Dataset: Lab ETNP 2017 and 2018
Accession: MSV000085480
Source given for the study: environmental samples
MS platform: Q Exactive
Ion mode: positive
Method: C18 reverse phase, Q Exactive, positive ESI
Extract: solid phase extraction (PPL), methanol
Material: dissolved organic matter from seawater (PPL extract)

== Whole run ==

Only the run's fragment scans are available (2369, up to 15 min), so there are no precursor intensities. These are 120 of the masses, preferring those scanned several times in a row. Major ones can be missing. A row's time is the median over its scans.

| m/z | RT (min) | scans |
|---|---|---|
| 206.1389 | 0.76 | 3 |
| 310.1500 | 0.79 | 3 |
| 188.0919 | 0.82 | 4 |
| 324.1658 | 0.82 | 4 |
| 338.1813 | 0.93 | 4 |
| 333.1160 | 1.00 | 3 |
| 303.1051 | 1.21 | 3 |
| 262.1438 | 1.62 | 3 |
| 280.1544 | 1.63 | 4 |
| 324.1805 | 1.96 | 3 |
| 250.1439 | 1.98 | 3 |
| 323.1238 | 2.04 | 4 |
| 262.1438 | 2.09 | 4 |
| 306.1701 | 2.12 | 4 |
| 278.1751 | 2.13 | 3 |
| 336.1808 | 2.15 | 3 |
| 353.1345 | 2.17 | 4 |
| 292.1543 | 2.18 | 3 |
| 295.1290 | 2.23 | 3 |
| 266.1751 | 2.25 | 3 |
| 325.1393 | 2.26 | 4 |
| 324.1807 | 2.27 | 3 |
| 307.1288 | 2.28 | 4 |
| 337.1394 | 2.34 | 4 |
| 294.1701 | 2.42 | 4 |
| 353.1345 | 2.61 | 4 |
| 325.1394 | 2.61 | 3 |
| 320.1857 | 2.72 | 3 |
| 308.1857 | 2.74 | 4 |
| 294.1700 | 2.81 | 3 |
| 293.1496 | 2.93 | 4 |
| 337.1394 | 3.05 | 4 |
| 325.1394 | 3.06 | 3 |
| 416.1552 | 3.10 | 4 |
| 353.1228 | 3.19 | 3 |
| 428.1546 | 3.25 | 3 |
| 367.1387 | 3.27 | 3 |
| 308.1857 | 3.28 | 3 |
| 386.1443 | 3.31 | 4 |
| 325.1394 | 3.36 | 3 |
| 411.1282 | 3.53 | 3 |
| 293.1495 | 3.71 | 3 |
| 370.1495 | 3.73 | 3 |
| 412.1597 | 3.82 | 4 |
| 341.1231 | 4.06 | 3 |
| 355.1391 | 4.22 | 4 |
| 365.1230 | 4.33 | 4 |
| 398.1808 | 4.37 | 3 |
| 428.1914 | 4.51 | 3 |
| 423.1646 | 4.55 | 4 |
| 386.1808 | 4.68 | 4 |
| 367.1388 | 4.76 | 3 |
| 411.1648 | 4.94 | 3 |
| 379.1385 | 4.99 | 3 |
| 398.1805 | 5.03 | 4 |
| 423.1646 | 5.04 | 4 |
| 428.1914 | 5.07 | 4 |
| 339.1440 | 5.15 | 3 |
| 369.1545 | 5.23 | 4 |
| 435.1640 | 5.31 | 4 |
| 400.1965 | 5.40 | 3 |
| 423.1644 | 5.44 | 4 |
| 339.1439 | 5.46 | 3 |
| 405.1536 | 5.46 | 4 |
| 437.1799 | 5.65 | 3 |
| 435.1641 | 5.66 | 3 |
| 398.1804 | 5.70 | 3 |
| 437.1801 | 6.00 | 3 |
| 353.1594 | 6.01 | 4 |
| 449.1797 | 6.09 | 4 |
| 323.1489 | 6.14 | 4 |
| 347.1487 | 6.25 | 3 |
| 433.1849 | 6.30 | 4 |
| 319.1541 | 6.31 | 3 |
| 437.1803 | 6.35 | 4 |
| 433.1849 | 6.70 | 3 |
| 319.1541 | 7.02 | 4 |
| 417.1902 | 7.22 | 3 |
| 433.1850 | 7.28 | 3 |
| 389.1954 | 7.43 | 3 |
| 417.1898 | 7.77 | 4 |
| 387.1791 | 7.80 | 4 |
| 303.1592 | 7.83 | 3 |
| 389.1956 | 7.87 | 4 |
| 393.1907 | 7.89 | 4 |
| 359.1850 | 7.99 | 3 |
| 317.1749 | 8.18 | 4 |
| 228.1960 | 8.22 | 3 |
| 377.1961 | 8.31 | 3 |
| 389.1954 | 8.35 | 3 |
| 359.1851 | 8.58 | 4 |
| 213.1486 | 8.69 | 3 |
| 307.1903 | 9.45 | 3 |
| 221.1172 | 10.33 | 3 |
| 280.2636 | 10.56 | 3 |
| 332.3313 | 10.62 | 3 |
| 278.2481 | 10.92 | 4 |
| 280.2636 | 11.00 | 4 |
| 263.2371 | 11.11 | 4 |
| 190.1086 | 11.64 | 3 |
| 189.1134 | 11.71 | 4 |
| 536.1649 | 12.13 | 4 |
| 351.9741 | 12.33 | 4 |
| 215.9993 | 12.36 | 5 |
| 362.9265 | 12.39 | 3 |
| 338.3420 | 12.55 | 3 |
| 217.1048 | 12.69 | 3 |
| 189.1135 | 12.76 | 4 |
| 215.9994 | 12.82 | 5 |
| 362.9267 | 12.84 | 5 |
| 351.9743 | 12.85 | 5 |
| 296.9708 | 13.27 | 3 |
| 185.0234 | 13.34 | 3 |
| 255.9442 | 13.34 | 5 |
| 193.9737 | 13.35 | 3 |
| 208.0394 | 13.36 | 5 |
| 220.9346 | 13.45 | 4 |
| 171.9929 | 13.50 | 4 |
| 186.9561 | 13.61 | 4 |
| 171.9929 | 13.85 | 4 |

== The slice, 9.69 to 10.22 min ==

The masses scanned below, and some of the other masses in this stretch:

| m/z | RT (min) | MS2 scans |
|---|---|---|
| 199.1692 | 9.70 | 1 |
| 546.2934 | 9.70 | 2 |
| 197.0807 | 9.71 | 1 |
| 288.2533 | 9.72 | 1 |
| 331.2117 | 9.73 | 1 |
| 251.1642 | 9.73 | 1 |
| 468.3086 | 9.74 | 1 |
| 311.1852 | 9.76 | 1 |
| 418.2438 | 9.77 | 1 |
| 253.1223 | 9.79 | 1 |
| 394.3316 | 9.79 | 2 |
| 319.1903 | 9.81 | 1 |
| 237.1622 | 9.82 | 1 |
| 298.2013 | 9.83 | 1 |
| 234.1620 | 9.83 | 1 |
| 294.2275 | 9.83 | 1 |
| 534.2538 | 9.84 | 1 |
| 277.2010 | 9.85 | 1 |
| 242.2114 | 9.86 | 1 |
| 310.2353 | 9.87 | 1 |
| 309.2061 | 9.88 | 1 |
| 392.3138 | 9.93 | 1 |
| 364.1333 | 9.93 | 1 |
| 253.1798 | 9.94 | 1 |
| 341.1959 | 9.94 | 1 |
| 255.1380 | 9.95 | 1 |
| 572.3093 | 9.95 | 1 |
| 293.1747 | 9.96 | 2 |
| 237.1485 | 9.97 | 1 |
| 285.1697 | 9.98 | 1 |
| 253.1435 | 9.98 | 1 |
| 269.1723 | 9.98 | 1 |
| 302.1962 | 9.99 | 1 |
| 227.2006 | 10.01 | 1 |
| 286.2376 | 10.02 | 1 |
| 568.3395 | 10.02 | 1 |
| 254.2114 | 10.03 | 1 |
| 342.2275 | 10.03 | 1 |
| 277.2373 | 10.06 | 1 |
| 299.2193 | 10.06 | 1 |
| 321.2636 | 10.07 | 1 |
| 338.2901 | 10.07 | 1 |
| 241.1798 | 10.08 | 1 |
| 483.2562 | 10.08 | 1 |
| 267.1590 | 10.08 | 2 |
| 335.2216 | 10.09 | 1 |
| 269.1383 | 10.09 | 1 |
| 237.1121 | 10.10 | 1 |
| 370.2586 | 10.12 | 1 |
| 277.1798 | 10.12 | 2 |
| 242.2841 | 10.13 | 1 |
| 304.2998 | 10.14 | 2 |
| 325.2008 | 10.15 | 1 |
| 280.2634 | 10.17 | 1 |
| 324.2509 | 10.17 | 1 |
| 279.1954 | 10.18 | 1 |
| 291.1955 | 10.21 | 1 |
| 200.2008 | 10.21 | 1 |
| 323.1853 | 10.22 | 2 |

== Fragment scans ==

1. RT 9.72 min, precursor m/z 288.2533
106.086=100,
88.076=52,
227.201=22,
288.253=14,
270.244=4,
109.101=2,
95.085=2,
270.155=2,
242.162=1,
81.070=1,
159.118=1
[M+H]+ of C16H33NO3: Lauryl diethanolamide, CCCCCCCCCCCC(=O)N(CCO)CCO, or an isomer much like it. Class: Fatty Acyls.
Possible structures for C16H33NO3 [M+H]+ (probability):
- 16% Lauryl diethanolamide, CCCCCCCCCCCC(=O)N(CCO)CCO
- 84% something else
Fragment ions:
- 88.076 = C4H10NO+
- 106.086 = C4H12NO2+
- 227.201 = C14H27O2+
- 288.253 = C16H34NO3+ precursor

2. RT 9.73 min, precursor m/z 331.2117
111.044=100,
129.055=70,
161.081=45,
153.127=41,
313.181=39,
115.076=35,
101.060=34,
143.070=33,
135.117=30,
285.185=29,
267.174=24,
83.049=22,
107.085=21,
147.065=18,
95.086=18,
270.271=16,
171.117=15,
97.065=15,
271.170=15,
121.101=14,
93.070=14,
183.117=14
Ion C17H31O6+, likely [M+H]+ of C17H30O6; structure open. Class: Fatty Acyls.
Fragment ions:
- 83.049 = C5H7O+
- 93.070 = C7H9+
- 95.086 = C7H11+
- 97.065 = C6H9O+
- 101.060 = C5H9O2+
- 107.085 = C8H11+
- 111.044 = C6H7O2+
- 115.076 = C6H11O2+
- 121.101 = C9H13+
- 129.055 = C6H9O3+
- 135.117 = C10H15+
- 143.070 = C7H11O3+
- 147.065 = C6H11O4+
- 153.127 = C10H17O+
- 161.081 = C7H13O4+
- 171.117 = C13H15+
- 183.117 = C14H15+

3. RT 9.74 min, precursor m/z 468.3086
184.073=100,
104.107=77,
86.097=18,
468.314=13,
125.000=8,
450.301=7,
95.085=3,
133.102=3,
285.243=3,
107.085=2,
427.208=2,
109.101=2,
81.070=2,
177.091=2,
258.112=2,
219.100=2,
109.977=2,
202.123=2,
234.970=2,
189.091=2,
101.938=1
LPC 14:0, C22H46NO7P, [M+H]+; lysophosphatidylcholine by its class-specific fragments.
Fragment ions:
- 86.097 = C5H12N+
- 104.107 = C5H14NO+
- 125.000 = C2H6O4P+
- 184.073 = C5H15NO4P+
- 468.314 = C22H47NO7P+ precursor

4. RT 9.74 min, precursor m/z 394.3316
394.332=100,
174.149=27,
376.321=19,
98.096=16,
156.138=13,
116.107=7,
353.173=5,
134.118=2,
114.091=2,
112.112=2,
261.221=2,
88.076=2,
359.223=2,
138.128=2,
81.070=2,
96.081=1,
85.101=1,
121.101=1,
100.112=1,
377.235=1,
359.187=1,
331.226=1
Ion C24H44NO3+, likely [M+H]+ of C24H43NO3; structure open.
Fragment ions:
- 81.070 = C6H9+
- 85.101 = C6H13+
- 88.076 = C4H10NO+
- 96.081 = C6H10N+
- 98.096 = C6H12N+
- 100.112 = C6H14N+
- 112.112 = C7H14N+
- 114.091 = C6H12NO+
- 116.107 = C6H14NO+
- 121.101 = C9H13+
- 134.118 = C6H16NO2+
- 138.128 = C9H16N+
- 156.138 = C9H18NO+
- 174.149 = C9H20NO2+
- 261.221 = C18H29O+
- 376.321 = C24H42NO2+
- 394.332 = C24H44NO3+ precursor

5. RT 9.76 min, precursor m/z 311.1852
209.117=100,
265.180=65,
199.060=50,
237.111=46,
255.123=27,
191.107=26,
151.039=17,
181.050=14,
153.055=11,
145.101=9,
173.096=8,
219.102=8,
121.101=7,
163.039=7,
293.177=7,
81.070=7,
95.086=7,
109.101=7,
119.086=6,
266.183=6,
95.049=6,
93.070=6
The ion is C17H27O5+.
Fragment ions:
- 81.070 = C6H9+
- 93.070 = C7H9+
- 95.049 = C6H7O+
- 95.086 = C7H11+
- 109.101 = C8H13+
- 119.086 = C9H11+
- 121.101 = C9H13+
- 145.101 = C11H13+
- 151.039 = C8H7O3+
- 153.055 = C8H9O3+
- 163.039 = C9H7O3+
- 181.050 = C9H9O4+
- 191.107 = C12H15O2+
- 199.060 = C9H11O5+
- 209.117 = C12H17O3+
- 255.123 = C13H19O5+
- 265.180 = C16H25O3+

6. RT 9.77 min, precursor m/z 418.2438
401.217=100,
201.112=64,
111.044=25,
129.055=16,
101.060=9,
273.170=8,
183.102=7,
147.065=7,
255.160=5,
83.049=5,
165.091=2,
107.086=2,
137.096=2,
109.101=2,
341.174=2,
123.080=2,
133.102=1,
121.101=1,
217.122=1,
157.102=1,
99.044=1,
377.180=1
The ion is C20H36NO8+. Class: Carboxylic acids and derivatives.
Fragment ions:
- 83.049 = C5H7O+
- 101.060 = C5H9O2+
- 111.044 = C6H7O2+
- 129.055 = C6H9O3+
- 147.065 = C6H11O4+
- 183.102 = C10H15O3+
- 201.112 = C10H17O4+
- 255.160 = C14H23O4+
- 273.170 = C14H25O5+
- 401.217 = C20H33O8+

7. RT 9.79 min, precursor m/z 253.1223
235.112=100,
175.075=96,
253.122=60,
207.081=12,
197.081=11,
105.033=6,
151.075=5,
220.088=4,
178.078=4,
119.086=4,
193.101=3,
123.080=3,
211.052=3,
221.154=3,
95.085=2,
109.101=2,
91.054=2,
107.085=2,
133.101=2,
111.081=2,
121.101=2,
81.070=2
Ion C17H17O2+, likely [M+H]+ of C17H16O2; structure open.
Fragment ions:
- 105.033 = C7H5O+
- 151.075 = C9H11O2+
- 175.075 = C11H11O2+
- 207.081 = C15H11O+
- 235.112 = C17H15O+
- 253.122 = C17H17O2+ precursor

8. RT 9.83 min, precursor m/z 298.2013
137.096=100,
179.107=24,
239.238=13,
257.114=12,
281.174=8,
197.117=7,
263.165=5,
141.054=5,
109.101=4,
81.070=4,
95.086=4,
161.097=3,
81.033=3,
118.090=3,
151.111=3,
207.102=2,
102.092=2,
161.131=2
Ion C16H28NO4+, likely [M+NH4]+ of C16H24O4; structure open.
Fragment ions:
- 137.096 = C9H13O+
- 141.054 = C7H9O3+
- 179.107 = C11H15O2+
- 197.117 = C11H17O3+
- 263.165 = C16H23O3+
- 281.174 = C16H25O4+

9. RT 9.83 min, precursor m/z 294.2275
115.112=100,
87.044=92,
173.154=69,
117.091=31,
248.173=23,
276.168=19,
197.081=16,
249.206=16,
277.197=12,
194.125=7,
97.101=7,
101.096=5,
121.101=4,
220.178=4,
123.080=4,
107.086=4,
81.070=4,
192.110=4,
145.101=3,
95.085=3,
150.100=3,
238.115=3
Ion C14H32NO5+, likely [M+NH4]+ of C14H28O5; structure open.
Possible structures for C14H28O5 [M+NH4]+ (probability):
- 9% 2-[2-(2-butoxypropoxy)propoxy]propyl formate, CCCCOC(C)COC(C)COC(C)COC=O
- 7% CCCCOCC(C)OCC(C)OCC(C)OC=O (in silico)
- 3% CCCCOCCCOCCCOCCCOC=O (in silico)
- 3% 2-[2-(2-butan-2-yloxypropoxy)propoxy]propyl formate, CCC(C)OC(C)COC(C)COC(C)COC=O
- 78% something else
Fragment ions:
- 87.044 = C4H7O2+
- 97.101 = C7H13+
- 101.096 = C6H13O+
- 115.112 = C7H15O+
- 117.091 = C6H13O2+
- 121.101 = C9H13+
- 173.154 = C10H21O2+
- 249.206 = C13H29O4+

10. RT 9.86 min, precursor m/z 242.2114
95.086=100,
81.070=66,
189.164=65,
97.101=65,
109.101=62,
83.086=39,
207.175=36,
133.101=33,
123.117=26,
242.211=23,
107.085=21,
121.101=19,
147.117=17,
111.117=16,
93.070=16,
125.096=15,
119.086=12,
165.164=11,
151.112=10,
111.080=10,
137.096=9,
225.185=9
The ion is C14H28NO2+.
Fragment ions:
- 81.070 = C6H9+
- 83.086 = C6H11+
- 93.070 = C7H9+
- 95.086 = C7H11+
- 97.101 = C7H13+
- 107.085 = C8H11+
- 109.101 = C8H13+
- 111.080 = C7H11O+
- 111.117 = C8H15+
- 119.086 = C9H11+
- 121.101 = C9H13+
- 123.117 = C9H15+
- 125.096 = C8H13O+
- 133.101 = C10H13+
- 147.117 = C11H15+
- 165.164 = C12H21+
- 189.164 = C14H21+
- 207.175 = C14H23O+
- 225.185 = C14H25O2+
- 242.211 = C14H28NO2+ precursor

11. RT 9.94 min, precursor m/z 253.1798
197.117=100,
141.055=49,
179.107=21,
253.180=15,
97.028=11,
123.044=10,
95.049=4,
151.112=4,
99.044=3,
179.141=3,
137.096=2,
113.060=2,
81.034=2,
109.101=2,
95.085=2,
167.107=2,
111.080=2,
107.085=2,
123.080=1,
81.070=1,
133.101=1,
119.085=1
Ion C15H25O3+, likely [M+H]+ of C15H24O3; structure open.
Possible structures for C15H24O3 [M+H]+ (probability):
- 9% 5,7-ditert-butyl-8-oxabicyclo[3.2.1]octane-3,6-dione, CC(C)(C)C1C(=O)C2(C(C)(C)C)CC(=O)CC1O2
- 4% CC(C)(C)CC(=O)C=CC=CC(=O)OC(C)(C)C (in silico)
- 87% something else
Fragment ions:
- 95.049 = C6H7O+
- 97.028 = C5H5O2+
- 123.044 = C7H7O2+
- 141.055 = C7H9O3+
- 151.112 = C10H15O+
- 179.107 = C11H15O2+
- 197.117 = C11H17O3+
- 253.180 = C15H25O3+ precursor

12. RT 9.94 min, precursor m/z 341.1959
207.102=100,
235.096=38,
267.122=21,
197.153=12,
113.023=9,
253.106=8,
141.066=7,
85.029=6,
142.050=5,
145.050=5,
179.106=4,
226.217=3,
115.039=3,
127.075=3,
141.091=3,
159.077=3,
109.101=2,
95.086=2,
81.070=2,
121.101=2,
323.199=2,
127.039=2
Ion C18H29O6+, likely [M+H]+ of C18H28O6; structure open.
Fragment ions:
- 85.029 = C4H5O2+
- 113.023 = C5H5O3+
- 145.050 = C6H9O4+
- 197.153 = C12H21O2+
- 207.102 = C12H15O3+
- 267.122 = C14H19O5+

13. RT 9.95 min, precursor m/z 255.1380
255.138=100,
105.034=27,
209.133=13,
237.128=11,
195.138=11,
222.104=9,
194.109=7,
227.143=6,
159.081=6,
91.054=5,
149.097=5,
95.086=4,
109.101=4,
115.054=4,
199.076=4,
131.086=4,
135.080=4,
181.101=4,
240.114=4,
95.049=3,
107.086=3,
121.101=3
The ion is C17H19O2+.
Fragment ions:
- 91.054 = C7H7+
- 95.049 = C6H7O+
- 95.086 = C7H11+
- 105.034 = C7H5O+
- 107.086 = C8H11+
- 109.101 = C8H13+
- 115.054 = C9H7+
- 121.101 = C9H13+
- 131.086 = C10H11+
- 135.080 = C9H11O+
- 149.097 = C10H13O+
- 159.081 = C11H11O+
- 181.101 = C14H13+
- 194.109 = C15H14+•
- 199.076 = C13H11O2+
- 209.133 = C16H17+
- 222.104 = C16H14O+•
- 227.143 = C16H19O+
- 237.128 = C17H17O+
- 240.114 = C16H16O2+•
- 255.138 = C17H19O2+ precursor

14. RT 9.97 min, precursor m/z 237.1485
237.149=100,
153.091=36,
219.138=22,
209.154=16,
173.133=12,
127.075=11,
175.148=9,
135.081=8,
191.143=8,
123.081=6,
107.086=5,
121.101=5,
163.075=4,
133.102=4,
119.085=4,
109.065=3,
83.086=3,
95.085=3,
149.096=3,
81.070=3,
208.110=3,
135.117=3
Ion C14H21O3+, likely [M+H]+ of C14H20O3; structure open.
Fragment ions:
- 81.070 = C6H9+
- 83.086 = C6H11+
- 95.085 = C7H11+
- 107.086 = C8H11+
- 109.065 = C7H9O+
- 119.085 = C9H11+
- 121.101 = C9H13+
- 123.081 = C8H11O+
- 127.075 = C7H11O2+
- 133.102 = C10H13+
- 135.081 = C9H11O+
- 135.117 = C10H15+
- 149.096 = C10H13O+
- 153.091 = C9H13O2+
- 163.075 = C10H11O2+
- 173.133 = C13H17+
- 175.148 = C13H19+
- 191.143 = C13H19O+
- 209.154 = C13H21O2+
- 219.138 = C14H19O2+
- 237.149 = C14H21O3+ precursor

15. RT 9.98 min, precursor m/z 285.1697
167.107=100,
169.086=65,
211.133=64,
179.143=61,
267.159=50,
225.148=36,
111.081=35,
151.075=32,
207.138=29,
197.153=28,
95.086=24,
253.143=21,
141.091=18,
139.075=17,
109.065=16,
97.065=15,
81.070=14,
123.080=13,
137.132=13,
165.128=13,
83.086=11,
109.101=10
The ion is C15H25O5+.
Fragment ions:
- 81.070 = C6H9+
- 83.086 = C6H11+
- 95.086 = C7H11+
- 97.065 = C6H9O+
- 109.065 = C7H9O+
- 109.101 = C8H13+
- 111.081 = C7H11O+
- 123.080 = C8H11O+
- 137.132 = C10H17+
- 139.075 = C8H11O2+
- 141.091 = C8H13O2+
- 151.075 = C9H11O2+
- 165.128 = C11H17O+
- 167.107 = C10H15O2+
- 169.086 = C9H13O3+
- 179.143 = C12H19O+
- 197.153 = C12H21O2+
- 207.138 = C13H19O2+
- 211.133 = C12H19O3+
- 225.148 = C13H21O3+
- 253.143 = C14H21O4+
- 267.159 = C15H23O4+

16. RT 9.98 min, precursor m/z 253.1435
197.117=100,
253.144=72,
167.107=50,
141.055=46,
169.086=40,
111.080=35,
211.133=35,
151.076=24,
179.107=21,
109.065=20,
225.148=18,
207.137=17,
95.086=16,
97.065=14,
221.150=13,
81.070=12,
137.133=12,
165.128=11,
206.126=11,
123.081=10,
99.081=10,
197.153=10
The ion is C14H21O4+.
Fragment ions:
- 81.070 = C6H9+
- 95.086 = C7H11+
- 97.065 = C6H9O+
- 99.081 = C6H11O+
- 109.065 = C7H9O+
- 111.080 = C7H11O+
- 123.081 = C8H11O+
- 137.133 = C10H17+
- 141.055 = C7H9O3+
- 151.076 = C9H11O2+
- 165.128 = C11H17O+
- 167.107 = C10H15O2+
- 169.086 = C9H13O3+
- 179.107 = C11H15O2+
- 197.117 = C11H17O3+
- 197.153 = C12H21O2+
- 207.137 = C13H19O2+
- 211.133 = C12H19O3+
- 225.148 = C13H21O3+
- 253.144 = C14H21O4+ precursor

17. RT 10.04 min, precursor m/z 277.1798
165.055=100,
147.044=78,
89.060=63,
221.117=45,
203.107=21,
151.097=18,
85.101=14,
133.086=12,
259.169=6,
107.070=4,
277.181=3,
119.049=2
[M+H]+ of C17H24O3; a weak lead is 3,5-Di-tert-butyl-4-hydroxycinnamic acid, (E)-, CC(C)(C)c1cc(C=CC(=O)O)cc(C(C)(C)C)c1O or something close to it.
Possible structures for C17H24O3 [M+H]+ (probability):
- 17% 3,5-Di-tert-butyl-4-hydroxycinnamic acid, (E)-, CC(C)(C)c1cc(C=CC(=O)O)cc(C(C)(C)C)c1O
- 83% something else
Fragment ions:
- 85.101 = C6H13+
- 147.044 = C9H7O2+
- 165.055 = C9H9O3+
- 203.107 = C13H15O2+
- 221.117 = C13H17O3+
- 259.169 = C17H23O2+
- 277.181 = C17H25O3+ precursor

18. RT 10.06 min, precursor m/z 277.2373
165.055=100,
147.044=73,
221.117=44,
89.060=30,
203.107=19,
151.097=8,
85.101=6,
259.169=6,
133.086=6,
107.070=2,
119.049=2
The ion is C15H33O4+. Some main peaks are unassigned, so the spectrum may be mixed.

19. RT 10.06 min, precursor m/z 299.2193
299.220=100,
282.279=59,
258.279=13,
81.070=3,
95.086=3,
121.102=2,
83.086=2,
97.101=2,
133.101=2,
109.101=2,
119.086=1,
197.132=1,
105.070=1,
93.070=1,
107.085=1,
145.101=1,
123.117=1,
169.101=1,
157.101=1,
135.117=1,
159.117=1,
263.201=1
The ion is C15H32NaO4+. Another ion of the same compound would help confirm this.

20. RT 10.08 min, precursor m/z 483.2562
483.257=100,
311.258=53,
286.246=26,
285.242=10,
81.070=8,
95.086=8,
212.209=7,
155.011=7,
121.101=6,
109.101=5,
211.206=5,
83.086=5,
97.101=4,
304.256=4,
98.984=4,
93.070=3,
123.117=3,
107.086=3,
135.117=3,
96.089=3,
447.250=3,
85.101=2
Ion formula probably C23H40NaO9+.
Fragment ions:
- 81.070 = C6H9+
- 83.086 = C6H11+
- 85.101 = C6H13+
- 93.070 = C7H9+
- 95.086 = C7H11+
- 97.101 = C7H13+
- 107.086 = C8H11+
- 109.101 = C8H13+
- 121.101 = C9H13+
- 123.117 = C9H15+
- 135.117 = C10H15+
- 211.206 = C14H27O+
- 285.242 = C17H33O3+
- 311.258 = C19H35O3+
- 483.257 = C23H40NaO9+ precursor

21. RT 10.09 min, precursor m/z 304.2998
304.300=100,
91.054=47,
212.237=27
[M]+ of C21H38N: Benzododecinium, CCCCCCCCCCCC[N+](C)(C)Cc1ccccc1, or an isomer much like it. Class: Benzene and substituted derivatives.
Fragment ions:
- 91.054 = C7H7+
- 212.237 = C14H30N+
- 304.300 = C21H38N+ precursor

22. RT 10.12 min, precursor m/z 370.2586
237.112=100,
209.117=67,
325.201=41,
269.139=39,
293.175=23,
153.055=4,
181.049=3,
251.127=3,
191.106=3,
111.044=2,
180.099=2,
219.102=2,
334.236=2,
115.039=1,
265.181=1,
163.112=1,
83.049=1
Ion formula probably C20H36NO5+.
Fragment ions:
- 153.055 = C8H9O3+
- 209.117 = C12H17O3+
- 269.139 = C14H21O5+
- 293.175 = C17H25O4+
- 325.201 = C18H29O5+

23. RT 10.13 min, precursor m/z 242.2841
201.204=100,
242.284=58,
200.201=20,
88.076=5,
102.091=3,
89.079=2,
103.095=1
The ion is C16H36N+. Some main peaks are unassigned, so the spectrum may be mixed.

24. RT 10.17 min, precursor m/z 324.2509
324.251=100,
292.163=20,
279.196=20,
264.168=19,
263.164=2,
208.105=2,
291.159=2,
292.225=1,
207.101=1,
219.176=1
Ion formula probably C17H35NNaO3+. Another ion of the same compound would help confirm this.

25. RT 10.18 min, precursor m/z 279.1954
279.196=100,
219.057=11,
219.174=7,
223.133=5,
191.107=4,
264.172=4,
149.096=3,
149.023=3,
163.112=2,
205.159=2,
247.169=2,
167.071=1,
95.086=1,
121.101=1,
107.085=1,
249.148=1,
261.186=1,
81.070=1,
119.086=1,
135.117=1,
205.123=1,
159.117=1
Ion C17H27O3+, likely [M+H]+ of C17H26O3; structure open.
Fragment ions:
- 81.070 = C6H9+
- 95.086 = C7H11+
- 107.085 = C8H11+
- 119.086 = C9H11+
- 121.101 = C9H13+
- 135.117 = C10H15+
- 149.096 = C10H13O+
- 159.117 = C12H15+
- 163.112 = C11H15O+
- 167.071 = C9H11O3+
- 191.107 = C12H15O2+
- 205.123 = C13H17O2+
- 205.159 = C14H21O+
- 219.174 = C15H23O+
- 223.133 = C13H19O3+
- 247.169 = C16H23O2+
- 249.148 = C15H21O3+
- 261.186 = C17H25O2+
- 264.172 = C16H24O3+•
- 279.196 = C17H27O3+ precursor

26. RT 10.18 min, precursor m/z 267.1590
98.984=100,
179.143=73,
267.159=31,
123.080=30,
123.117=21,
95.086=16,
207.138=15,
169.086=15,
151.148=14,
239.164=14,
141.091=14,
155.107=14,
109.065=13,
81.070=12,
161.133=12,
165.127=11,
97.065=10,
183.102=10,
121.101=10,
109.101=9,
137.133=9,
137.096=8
The ion is C15H23O4+.
Fragment ions:
- 81.070 = C6H9+
- 95.086 = C7H11+
- 97.065 = C6H9O+
- 109.065 = C7H9O+
- 109.101 = C8H13+
- 121.101 = C9H13+
- 123.080 = C8H11O+
- 123.117 = C9H15+
- 137.096 = C9H13O+
- 137.133 = C10H17+
- 141.091 = C8H13O2+
- 151.148 = C11H19+
- 155.107 = C9H15O2+
- 161.133 = C12H17+
- 165.127 = C11H17O+
- 169.086 = C9H13O3+
- 179.143 = C12H19O+
- 183.102 = C10H15O3+
- 207.138 = C13H19O2+
- 239.164 = C14H23O3+
- 267.159 = C15H23O4+ precursor

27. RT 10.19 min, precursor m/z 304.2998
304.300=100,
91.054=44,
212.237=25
[M]+ of C21H38N: Benzododecinium, CCCCCCCCCCCC[N+](C)(C)Cc1ccccc1, or an isomer much like it. Class: Benzene and substituted derivatives.
Fragment ions:
- 91.054 = C7H7+
- 212.237 = C14H30N+
- 304.300 = C21H38N+ precursor

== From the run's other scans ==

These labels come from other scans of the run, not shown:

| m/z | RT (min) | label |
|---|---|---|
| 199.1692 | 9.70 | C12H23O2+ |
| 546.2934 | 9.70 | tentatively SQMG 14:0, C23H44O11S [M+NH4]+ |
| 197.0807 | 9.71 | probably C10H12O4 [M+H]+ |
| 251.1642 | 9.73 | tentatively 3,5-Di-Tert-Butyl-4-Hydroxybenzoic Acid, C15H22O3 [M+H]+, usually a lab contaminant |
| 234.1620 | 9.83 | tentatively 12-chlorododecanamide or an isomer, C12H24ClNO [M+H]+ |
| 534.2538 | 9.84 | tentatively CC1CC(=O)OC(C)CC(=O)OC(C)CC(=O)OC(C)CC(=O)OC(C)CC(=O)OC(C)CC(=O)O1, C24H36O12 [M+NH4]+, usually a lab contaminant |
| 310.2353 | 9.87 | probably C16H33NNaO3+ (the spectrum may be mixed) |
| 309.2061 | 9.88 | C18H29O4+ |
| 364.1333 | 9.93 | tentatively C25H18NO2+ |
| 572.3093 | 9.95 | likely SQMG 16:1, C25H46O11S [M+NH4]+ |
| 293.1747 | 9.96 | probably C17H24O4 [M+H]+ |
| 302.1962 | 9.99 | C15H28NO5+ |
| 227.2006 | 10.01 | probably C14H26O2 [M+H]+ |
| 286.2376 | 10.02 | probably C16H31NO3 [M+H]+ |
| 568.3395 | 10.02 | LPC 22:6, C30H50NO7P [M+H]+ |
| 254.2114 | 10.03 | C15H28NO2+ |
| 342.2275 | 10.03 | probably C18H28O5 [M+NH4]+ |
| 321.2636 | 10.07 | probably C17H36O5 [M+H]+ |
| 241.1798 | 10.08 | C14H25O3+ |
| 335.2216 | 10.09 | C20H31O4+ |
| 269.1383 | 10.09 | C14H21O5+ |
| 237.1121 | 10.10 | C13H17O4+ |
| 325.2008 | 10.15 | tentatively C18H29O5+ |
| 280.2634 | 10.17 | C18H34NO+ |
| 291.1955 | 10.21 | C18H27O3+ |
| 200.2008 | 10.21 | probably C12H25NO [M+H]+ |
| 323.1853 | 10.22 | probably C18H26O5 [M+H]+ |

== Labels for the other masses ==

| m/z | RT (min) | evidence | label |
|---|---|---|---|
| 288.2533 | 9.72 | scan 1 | Lauryl diethanolamide or an isomer, C16H33NO3 [M+H]+, usually a lab contaminant |
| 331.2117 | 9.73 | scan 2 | probably C17H30O6 [M+H]+ |
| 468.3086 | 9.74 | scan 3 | LPC 14:0, C22H46NO7P [M+H]+ |
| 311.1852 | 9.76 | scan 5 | C17H27O5+ |
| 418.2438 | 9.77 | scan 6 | C20H36NO8+ |
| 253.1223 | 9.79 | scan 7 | probably C17H16O2 [M+H]+ |
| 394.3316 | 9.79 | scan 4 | probably C24H43NO3 [M+H]+ |
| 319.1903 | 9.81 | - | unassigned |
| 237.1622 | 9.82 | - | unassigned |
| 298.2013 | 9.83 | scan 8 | probably C16H24O4 [M+NH4]+ |
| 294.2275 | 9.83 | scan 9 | probably C14H28O5 [M+NH4]+ |
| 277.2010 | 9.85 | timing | probably [M+H]+ of the molecule that gives 294.2275 (C14H28O5) |
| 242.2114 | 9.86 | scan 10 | C14H28NO2+ |
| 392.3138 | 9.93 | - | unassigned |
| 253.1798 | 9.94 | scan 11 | probably C15H24O3 [M+H]+ |
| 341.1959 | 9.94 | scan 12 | probably C18H28O6 [M+H]+ |
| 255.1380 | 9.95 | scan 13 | C17H19O2+ |
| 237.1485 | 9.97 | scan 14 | probably C14H20O3 [M+H]+ |
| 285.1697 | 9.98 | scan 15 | C15H25O5+ |
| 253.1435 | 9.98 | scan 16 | C14H21O4+ |
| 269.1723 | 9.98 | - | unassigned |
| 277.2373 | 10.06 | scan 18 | probably C15H33O4+ (the spectrum may be mixed) |
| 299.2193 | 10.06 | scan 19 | probably C15H32NaO4+ |
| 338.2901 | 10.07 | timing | probably [M+NH4]+ of the molecule that gives 321.2636 (C17H36O5) |
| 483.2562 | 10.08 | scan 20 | tentatively C23H40NaO9+ |
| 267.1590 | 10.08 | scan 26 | C15H23O4+ |
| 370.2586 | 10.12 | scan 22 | tentatively C20H36NO5+ |
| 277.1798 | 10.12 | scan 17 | tentatively 3,5-Di-tert-butyl-4-hydroxycinnamic acid, (E)- or an isomer, C17H24O3 [M+H]+, usually a lab contaminant |
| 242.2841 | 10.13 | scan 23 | probably C16H36N+ (the spectrum may be mixed) |
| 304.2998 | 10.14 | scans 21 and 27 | Benzododecinium or an isomer, C21H38N [M]+, usually a lab contaminant |
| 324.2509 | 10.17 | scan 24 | tentatively C17H35NNaO3+ |
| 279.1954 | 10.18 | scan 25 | probably C17H26O3 [M+H]+ |

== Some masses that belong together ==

- At 9.83 min, 2 masses probably come from one molecule, C14H28O5: 294.2275 [M+NH4]+ and 277.2010 [M+H]+.
- At 10.07 min, 2 masses probably come from one molecule, C17H36O5: 321.2636 [M+H]+ and 338.2901 [M+NH4]+.